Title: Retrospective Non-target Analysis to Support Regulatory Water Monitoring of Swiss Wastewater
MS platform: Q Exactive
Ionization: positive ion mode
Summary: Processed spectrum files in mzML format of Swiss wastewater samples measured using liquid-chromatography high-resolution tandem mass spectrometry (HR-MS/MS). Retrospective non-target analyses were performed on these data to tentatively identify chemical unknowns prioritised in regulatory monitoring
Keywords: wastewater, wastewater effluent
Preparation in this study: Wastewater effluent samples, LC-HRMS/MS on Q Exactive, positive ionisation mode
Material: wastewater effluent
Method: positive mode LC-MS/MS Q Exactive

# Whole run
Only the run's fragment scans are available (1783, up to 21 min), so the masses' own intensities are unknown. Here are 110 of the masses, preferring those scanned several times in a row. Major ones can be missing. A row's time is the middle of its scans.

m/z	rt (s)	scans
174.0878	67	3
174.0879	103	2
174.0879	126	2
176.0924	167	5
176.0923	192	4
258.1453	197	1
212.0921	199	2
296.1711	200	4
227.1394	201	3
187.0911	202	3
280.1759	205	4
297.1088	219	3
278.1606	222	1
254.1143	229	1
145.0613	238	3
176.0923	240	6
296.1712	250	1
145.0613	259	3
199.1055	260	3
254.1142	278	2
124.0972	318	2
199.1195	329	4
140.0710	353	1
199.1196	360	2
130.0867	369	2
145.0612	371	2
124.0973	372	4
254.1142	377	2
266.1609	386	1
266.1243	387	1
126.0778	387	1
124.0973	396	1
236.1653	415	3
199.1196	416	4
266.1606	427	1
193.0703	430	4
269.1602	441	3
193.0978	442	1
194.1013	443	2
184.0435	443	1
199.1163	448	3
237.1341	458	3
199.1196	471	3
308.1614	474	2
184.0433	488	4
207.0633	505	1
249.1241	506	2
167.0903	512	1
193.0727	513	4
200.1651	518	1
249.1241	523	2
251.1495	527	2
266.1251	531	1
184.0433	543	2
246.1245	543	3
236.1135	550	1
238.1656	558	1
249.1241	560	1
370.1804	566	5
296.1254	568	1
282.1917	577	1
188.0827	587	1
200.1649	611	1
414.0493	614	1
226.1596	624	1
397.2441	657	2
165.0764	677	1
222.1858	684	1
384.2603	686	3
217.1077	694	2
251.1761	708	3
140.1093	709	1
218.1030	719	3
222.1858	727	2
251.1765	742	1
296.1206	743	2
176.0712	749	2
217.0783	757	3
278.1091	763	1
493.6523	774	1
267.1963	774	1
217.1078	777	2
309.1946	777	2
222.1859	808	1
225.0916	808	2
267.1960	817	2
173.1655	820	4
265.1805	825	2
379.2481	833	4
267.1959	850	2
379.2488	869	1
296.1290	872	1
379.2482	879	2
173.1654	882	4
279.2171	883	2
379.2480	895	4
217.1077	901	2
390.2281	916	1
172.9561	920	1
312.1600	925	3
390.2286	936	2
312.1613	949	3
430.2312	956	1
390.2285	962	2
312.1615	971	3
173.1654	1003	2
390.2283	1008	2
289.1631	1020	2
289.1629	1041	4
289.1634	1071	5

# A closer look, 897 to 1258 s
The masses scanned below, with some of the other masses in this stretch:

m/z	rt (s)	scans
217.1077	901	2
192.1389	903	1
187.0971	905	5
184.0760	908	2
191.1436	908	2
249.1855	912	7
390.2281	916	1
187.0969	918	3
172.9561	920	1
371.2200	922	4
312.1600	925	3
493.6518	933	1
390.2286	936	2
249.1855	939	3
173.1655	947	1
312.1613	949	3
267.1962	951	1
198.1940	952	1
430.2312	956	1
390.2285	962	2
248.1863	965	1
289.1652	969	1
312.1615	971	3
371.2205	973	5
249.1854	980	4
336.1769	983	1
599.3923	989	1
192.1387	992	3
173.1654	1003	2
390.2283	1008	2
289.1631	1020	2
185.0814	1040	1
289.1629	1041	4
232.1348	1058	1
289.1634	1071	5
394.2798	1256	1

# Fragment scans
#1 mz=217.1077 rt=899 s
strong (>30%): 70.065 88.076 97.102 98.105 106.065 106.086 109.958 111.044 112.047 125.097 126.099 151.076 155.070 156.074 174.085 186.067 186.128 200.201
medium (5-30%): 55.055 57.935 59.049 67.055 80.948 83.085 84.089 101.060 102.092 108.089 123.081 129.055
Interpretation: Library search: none. No formula scored well. Mass differences fit CH5N to 186.067, C6H10O5 to 55.055. Small ions: 155.070 C8H11O3+, 151.076 C9H11O2+, 129.055 C6H9O3+, 125.097 C8H13O+, 123.081 C8H11O+, 111.044 C6H7O2+, 106.086 C4H12NO2+, 106.065 C7H8N+, 101.060 C5H9O2+, 97.102 C7H13+, 88.076 C4H10NO+, 83.085 C6H11+, 70.065 C4H8N+, 67.055 C5H7+, 59.049 C3H7O+, 55.055 C4H7+. Possible markers: 70.065 (proline immonium).

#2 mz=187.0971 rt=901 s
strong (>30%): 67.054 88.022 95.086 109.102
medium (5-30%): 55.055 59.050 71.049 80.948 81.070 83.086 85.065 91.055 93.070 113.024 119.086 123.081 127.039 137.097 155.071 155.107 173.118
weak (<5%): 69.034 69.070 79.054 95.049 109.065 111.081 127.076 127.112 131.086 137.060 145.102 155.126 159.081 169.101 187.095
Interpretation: Likely formula C9H14O4 ([M+H]+, ion C9H15O4+).
Fragment ions: 55.055: C4H7+; 59.050: C3H7O+; 67.054: C5H7+; 71.049: C4H7O+; 81.070: C6H9+; 83.086: C6H11+; 85.065: C5H9O+; 91.055: C7H7+; 93.070: C7H9+ loss of C2H6O4; 95.086: C7H11+ loss of C2H4O4; 109.102: C8H13+ loss of CH2O4; 113.024: C5H5O3+ loss of C4H10O; 123.081: C8H11O+ loss of CH2O2 + H2O; 127.039: C6H7O3+ loss of C3H8O; 155.071: C8H11O3+ loss of CH4O; 187.095: C9H15O4+ precursor

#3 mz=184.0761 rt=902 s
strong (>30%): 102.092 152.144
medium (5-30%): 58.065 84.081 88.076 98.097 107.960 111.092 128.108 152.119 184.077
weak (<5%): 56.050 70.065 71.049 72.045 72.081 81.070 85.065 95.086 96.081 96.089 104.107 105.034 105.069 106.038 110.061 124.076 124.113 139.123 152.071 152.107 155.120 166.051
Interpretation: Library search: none. No formula scored well. Small ions: 111.092 C6H11N2+, 88.076 C4H10NO+, 58.065 C3H8N+.

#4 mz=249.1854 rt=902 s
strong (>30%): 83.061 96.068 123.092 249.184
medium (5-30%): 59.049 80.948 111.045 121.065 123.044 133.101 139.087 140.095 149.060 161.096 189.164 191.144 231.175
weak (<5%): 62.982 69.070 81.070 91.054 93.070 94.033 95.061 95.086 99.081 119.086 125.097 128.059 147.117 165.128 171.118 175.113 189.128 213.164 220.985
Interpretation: Composition C16H25O2+; not identified further. A better scan would help confirm this.

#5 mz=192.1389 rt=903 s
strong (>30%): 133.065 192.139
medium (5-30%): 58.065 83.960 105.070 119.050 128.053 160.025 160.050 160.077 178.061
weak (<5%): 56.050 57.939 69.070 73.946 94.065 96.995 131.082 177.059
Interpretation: Composition C12H18NO+; not identified further.

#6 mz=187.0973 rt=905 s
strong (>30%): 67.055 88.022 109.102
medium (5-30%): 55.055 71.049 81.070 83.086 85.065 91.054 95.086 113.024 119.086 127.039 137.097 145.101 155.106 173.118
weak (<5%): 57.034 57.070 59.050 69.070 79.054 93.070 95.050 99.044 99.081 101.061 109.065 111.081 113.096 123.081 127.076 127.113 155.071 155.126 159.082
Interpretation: Likely formula C9H14O4 ([M+H]+, ion C9H15O4+).
Fragment ions: 55.055: C4H7+; 67.055: C5H7+; 71.049: C4H7O+; 81.070: C6H9+; 83.086: C6H11+; 85.065: C5H9O+; 91.054: C7H7+; 93.070: C7H9+ loss of C2H6O4; 95.086: C7H11+ loss of C2H4O4; 109.065: C7H9O+ loss of C2H6O3; 109.102: C8H13+ loss of CH2O4; 113.024: C5H5O3+ loss of C4H10O; 127.039: C6H7O3+ loss of C3H8O; 155.071: C8H11O3+ loss of CH4O

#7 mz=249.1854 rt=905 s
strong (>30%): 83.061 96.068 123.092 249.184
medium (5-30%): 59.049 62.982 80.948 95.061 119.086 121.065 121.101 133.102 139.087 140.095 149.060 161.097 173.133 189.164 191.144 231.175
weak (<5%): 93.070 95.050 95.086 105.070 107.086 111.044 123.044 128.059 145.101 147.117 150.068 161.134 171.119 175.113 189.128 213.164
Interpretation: Composition C16H25O2+; not identified further.

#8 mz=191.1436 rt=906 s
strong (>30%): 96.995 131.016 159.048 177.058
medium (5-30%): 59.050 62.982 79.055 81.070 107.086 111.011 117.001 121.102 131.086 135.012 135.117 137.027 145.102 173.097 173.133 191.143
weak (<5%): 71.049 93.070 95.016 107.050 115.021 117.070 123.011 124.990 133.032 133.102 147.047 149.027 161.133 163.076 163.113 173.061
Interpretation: Tentative composition C13H19O+. Some main peaks are unassigned, so the spectrum may be mixed.

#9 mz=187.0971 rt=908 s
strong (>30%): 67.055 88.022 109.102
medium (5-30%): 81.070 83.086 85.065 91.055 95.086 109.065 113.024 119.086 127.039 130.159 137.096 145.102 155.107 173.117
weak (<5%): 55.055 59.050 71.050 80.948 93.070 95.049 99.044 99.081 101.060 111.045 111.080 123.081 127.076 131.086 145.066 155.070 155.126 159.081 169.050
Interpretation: Likely formula C9H14O4 ([M+H]+, ion C9H15O4+).
Fragment ions: 59.050: C3H7O+; 67.055: C5H7+; 71.050: C4H7O+; 81.070: C6H9+; 83.086: C6H11+; 85.065: C5H9O+; 91.055: C7H7+; 95.086: C7H11+ loss of C2H4O4; 99.044: C5H7O2+ loss of C4H8O2; 109.065: C7H9O+ loss of C2H6O3; 109.102: C8H13+ loss of CH2O4; 113.024: C5H5O3+ loss of C4H10O; 127.039: C6H7O3+ loss of C3H8O

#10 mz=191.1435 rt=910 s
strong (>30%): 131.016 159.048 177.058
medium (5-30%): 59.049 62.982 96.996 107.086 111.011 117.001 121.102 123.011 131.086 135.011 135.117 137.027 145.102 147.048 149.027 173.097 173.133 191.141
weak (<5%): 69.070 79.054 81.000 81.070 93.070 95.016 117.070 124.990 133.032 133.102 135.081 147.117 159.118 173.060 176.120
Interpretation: Tentative composition C13H19O+. Some main peaks are unassigned, so the spectrum may be mixed.

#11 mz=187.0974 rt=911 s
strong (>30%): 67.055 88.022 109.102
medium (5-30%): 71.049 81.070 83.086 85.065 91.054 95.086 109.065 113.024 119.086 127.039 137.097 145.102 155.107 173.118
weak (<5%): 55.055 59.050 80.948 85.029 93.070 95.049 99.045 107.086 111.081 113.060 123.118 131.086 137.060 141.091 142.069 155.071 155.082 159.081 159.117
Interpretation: Likely formula C9H14O4 ([M+H]+, ion C9H15O4+).
Fragment ions: 59.050: C3H7O+; 67.055: C5H7+; 71.049: C4H7O+; 81.070: C6H9+; 83.086: C6H11+; 85.029: C4H5O2+; 85.065: C5H9O+; 91.054: C7H7+; 93.070: C7H9+ loss of C2H6O4; 95.086: C7H11+ loss of C2H4O4; 109.065: C7H9O+ loss of C2H6O3; 109.102: C8H13+ loss of CH2O4; 113.024: C5H5O3+ loss of C4H10O; 127.039: C6H7O3+ loss of C3H8O

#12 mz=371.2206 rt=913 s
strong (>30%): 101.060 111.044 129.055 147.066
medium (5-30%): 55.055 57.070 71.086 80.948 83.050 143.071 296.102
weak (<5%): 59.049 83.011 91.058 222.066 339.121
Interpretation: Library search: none. Formula candidates: C16H36O7P+, score 0.49. Small ions: 147.066 C6H11O4+, 143.071 C7H11O3+, 129.055 C6H9O3+, 111.044 C6H7O2+, 101.060 C5H9O2+, 83.050 C5H7O+, 71.086 C5H11+, 57.070 C4H9+, 55.055 C4H7+.

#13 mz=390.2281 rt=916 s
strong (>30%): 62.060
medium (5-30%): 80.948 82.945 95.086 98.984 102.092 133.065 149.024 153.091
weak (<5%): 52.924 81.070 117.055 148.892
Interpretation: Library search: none. Formula candidates: C22H32NO5+, score 0.58. Assuming C22H32NO5+: assigned ions: 153.091 C9H13O2+, 149.024 C8H5O3+, 133.065 C9H9O+, 117.055 C5H9O3+, 102.092 C5H12NO+, 95.086 C7H11+, 81.070 C6H9+, 62.060 C2H8NO+.

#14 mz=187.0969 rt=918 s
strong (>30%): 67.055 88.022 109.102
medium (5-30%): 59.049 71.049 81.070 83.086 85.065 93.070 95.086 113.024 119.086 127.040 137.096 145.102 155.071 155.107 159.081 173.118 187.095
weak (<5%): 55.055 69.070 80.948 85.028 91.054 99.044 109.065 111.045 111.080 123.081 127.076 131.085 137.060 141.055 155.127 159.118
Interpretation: Likely formula C9H14O4 ([M+H]+, ion C9H15O4+).
Fragment ions: 55.055: C4H7+; 59.049: C3H7O+; 67.055: C5H7+; 71.049: C4H7O+; 81.070: C6H9+; 83.086: C6H11+; 85.028: C4H5O2+; 85.065: C5H9O+; 91.054: C7H7+; 93.070: C7H9+ loss of C2H6O4; 95.086: C7H11+ loss of C2H4O4; 109.065: C7H9O+ loss of C2H6O3; 109.102: C8H13+ loss of CH2O4; 111.080: C7H11O+ loss of C2H4O3; 113.024: C5H5O3+ loss of C4H10O; 127.040: C6H7O3+ loss of C3H8O; 137.060: C8H9O2+; 155.071: C8H11O3+ loss of CH4O; 187.095: C9H15O4+ precursor

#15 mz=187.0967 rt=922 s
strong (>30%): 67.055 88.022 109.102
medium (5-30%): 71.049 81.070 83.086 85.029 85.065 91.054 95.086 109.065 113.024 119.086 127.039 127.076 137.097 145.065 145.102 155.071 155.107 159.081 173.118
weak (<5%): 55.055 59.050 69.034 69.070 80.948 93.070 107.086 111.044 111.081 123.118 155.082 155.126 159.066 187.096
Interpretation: Likely formula C9H14O4 ([M+H]+, ion C9H15O4+).
Fragment ions: 55.055: C4H7+; 59.050: C3H7O+; 67.055: C5H7+; 71.049: C4H7O+; 81.070: C6H9+; 83.086: C6H11+; 85.029: C4H5O2+; 85.065: C5H9O+; 91.054: C7H7+; 93.070: C7H9+ loss of C2H6O4; 95.086: C7H11+ loss of C2H4O4; 109.065: C7H9O+ loss of C2H6O3; 109.102: C8H13+ loss of CH2O4; 113.024: C5H5O3+ loss of C4H10O; 127.039: C6H7O3+ loss of C3H8O; 127.076: C7H11O2+ loss of C2H4O2; 155.071: C8H11O3+ loss of CH4O; 187.096: C9H15O4+ precursor

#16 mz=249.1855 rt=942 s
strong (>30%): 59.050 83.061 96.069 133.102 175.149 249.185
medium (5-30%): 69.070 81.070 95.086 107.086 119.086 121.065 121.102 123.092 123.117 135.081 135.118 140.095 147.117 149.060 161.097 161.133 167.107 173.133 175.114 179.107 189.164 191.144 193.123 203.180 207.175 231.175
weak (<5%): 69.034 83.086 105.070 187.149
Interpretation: Likely formula C16H24O2 ([M+H]+, ion C16H25O2+).
Fragment ions: 59.050: C3H7O+; 69.034: C4H5O+; 69.070: C5H9+; 81.070: C6H9+; 83.086: C6H11+; 95.086: C7H11+; 105.070: C8H9+; 107.086: C8H11+; 119.086: C9H11+; 121.065: C8H9O+; 121.102: C9H13+; 123.117: C9H15+; 133.102: C10H13+; 135.081: C9H11O+; 135.118: C10H15+; 147.117: C11H15+; 149.060: C9H9O2+; 161.097: C11H13O+ loss of C5H12O; 161.133: C12H17+ loss of C4H8O2; 167.107: C10H15O2+ loss of C6H10; 173.133: C13H17+ loss of C3H8O2; 175.149: C13H19+ loss of C3H6O2; 179.107: C11H15O2+ loss of C5H10; 187.149: C14H19+ loss of C2H6O2; 189.164: C14H21+ loss of C2H4O2; 191.144: C13H19O+ loss of C3H6O; 193.123: C12H17O2+ loss of C4H8; 203.180: C15H23+ loss of CH2O2; 207.175: C14H23O+ loss of C2H2O; 231.175: C16H23O+ loss of H2O; 249.185: C16H25O2+ precursor

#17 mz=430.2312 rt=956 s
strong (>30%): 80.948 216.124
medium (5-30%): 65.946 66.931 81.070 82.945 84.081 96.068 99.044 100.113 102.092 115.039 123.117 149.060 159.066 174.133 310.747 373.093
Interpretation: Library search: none. No formula scored well. Small ions: 159.066 C7H11O4+, 123.117 C9H15+, 115.039 C5H7O3+, 102.092 C5H12NO+, 100.113 C6H14N+, 99.044 C5H7O2+, 84.081 C5H10N+, 81.070 C6H9+.

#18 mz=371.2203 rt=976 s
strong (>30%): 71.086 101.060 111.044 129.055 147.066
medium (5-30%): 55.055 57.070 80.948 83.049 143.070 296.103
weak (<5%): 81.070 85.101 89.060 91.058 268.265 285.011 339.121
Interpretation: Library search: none. Formula candidates: C16H36O7P+, score 0.64; C21H32NaO4+, score 0.14. The first would be C16H35O7P as [M+H]+. Assuming C16H36O7P+: assigned ions: 147.066 C6H11O4+, 143.070 C7H11O3+, 129.055 C6H9O3+, 111.044 C6H7O2+, 101.060 C5H9O2+, 89.060 C4H9O2+, 83.049 C5H7O+, 81.070 C6H9+, 71.086 C5H11+, 57.070 C4H9+, 55.055 C4H7+.

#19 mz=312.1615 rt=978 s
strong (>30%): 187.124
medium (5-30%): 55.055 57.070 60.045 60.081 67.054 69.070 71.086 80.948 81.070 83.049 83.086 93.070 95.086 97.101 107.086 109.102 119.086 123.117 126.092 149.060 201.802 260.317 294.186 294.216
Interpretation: Tentative composition C19H22NO3+. A better scan would help confirm this.
Fragment ions: 55.055: C4H7+; 57.070: C4H9+; 60.045: C2H6NO+; 60.081: C3H10N+; 67.054: C5H7+; 69.070: C5H9+; 71.086: C5H11+; 81.070: C6H9+; 83.049: C5H7O+; 83.086: C6H11+; 93.070: C7H9+; 95.086: C7H11+; 97.101: C7H13+; 107.086: C8H11+; 109.102: C8H13+; 119.086: C9H11+; 123.117: C9H15+; 126.092: C7H12NO+; 149.060: C9H9O2+

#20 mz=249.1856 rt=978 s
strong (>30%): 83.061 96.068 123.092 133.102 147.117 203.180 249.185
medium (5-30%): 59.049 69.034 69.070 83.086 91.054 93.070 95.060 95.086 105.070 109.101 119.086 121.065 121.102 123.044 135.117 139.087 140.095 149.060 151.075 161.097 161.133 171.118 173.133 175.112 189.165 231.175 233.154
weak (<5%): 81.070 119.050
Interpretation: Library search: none. No formula scored well. Mass differences fit H2O to 231.175, CH2O2 to 203.180, C2H4O2 to 189.165. Small ions: 173.133 C13H17+, 161.133 C12H17+, 147.117 C11H15+, 133.102 C10H13+, 123.044 C7H7O2+, 121.102 C9H13+, 121.065 C8H9O+, 119.086 C9H11+, 109.101 C8H13+, 105.070 C8H9+, 95.086 C7H11+, 93.070 C7H9+, 91.054 C7H7+, 83.086 C6H11+, 69.070 C5H9+, 69.034 C4H5O+, 59.049 C3H7O+.

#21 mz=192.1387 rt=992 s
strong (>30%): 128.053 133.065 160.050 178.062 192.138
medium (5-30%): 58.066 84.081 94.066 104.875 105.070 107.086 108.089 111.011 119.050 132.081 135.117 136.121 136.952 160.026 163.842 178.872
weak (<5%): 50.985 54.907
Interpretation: Composition C12H18NO+; not identified further.

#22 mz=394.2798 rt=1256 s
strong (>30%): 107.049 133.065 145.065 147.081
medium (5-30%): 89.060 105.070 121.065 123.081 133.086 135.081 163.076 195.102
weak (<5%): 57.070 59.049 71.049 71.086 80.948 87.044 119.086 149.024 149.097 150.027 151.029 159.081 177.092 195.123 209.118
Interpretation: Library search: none. Formula candidates: C19H40NO7+, score 0.22. Small ions: 135.081 C9H11O+, 123.081 C8H11O+, 121.065 C8H9O+, 107.049 C7H7O+, 105.070 C8H9+, 89.060 C4H9O2+. Possible markers: 89.060 (polyethylene glycol unit).

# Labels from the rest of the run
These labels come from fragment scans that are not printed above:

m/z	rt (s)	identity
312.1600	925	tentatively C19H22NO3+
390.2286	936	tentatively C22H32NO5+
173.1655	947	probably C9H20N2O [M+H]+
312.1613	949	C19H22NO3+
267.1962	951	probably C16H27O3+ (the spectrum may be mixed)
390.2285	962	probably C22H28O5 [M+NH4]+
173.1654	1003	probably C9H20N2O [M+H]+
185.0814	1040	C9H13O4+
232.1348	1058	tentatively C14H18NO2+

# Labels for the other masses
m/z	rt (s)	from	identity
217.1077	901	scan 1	not assigned
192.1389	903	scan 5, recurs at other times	probably C12H18NO+ (perhaps background, or a peak's tail)
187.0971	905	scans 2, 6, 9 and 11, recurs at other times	probably C9H14O4 [M+H]+ (perhaps background, or a peak's tail)
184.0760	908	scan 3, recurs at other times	not assigned (perhaps background, or a peak's tail)
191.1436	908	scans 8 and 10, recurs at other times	tentatively C13H19O+ (the spectrum may be mixed) (perhaps background, or a peak's tail)
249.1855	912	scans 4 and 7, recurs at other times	probably C16H25O2+ (perhaps background, or a peak's tail)
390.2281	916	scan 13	not assigned
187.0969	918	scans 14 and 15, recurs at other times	probably C9H14O4 [M+H]+ (perhaps background, or a peak's tail)
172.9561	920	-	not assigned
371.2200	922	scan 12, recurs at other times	not assigned (perhaps background, or a peak's tail)
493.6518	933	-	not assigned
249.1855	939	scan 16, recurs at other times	probably C16H24O2 [M+H]+ (perhaps background, or a peak's tail)
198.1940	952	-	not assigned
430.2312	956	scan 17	not assigned
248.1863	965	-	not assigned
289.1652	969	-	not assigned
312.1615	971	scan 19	tentatively C19H22NO3+
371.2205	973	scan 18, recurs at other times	not assigned (perhaps background, or a peak's tail)
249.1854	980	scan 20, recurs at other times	not assigned (perhaps background, or a peak's tail)
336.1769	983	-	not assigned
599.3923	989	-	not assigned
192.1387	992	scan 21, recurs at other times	probably C12H18NO+ (perhaps background, or a peak's tail)
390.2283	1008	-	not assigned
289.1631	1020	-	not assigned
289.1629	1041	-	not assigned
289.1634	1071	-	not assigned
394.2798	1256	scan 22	not assigned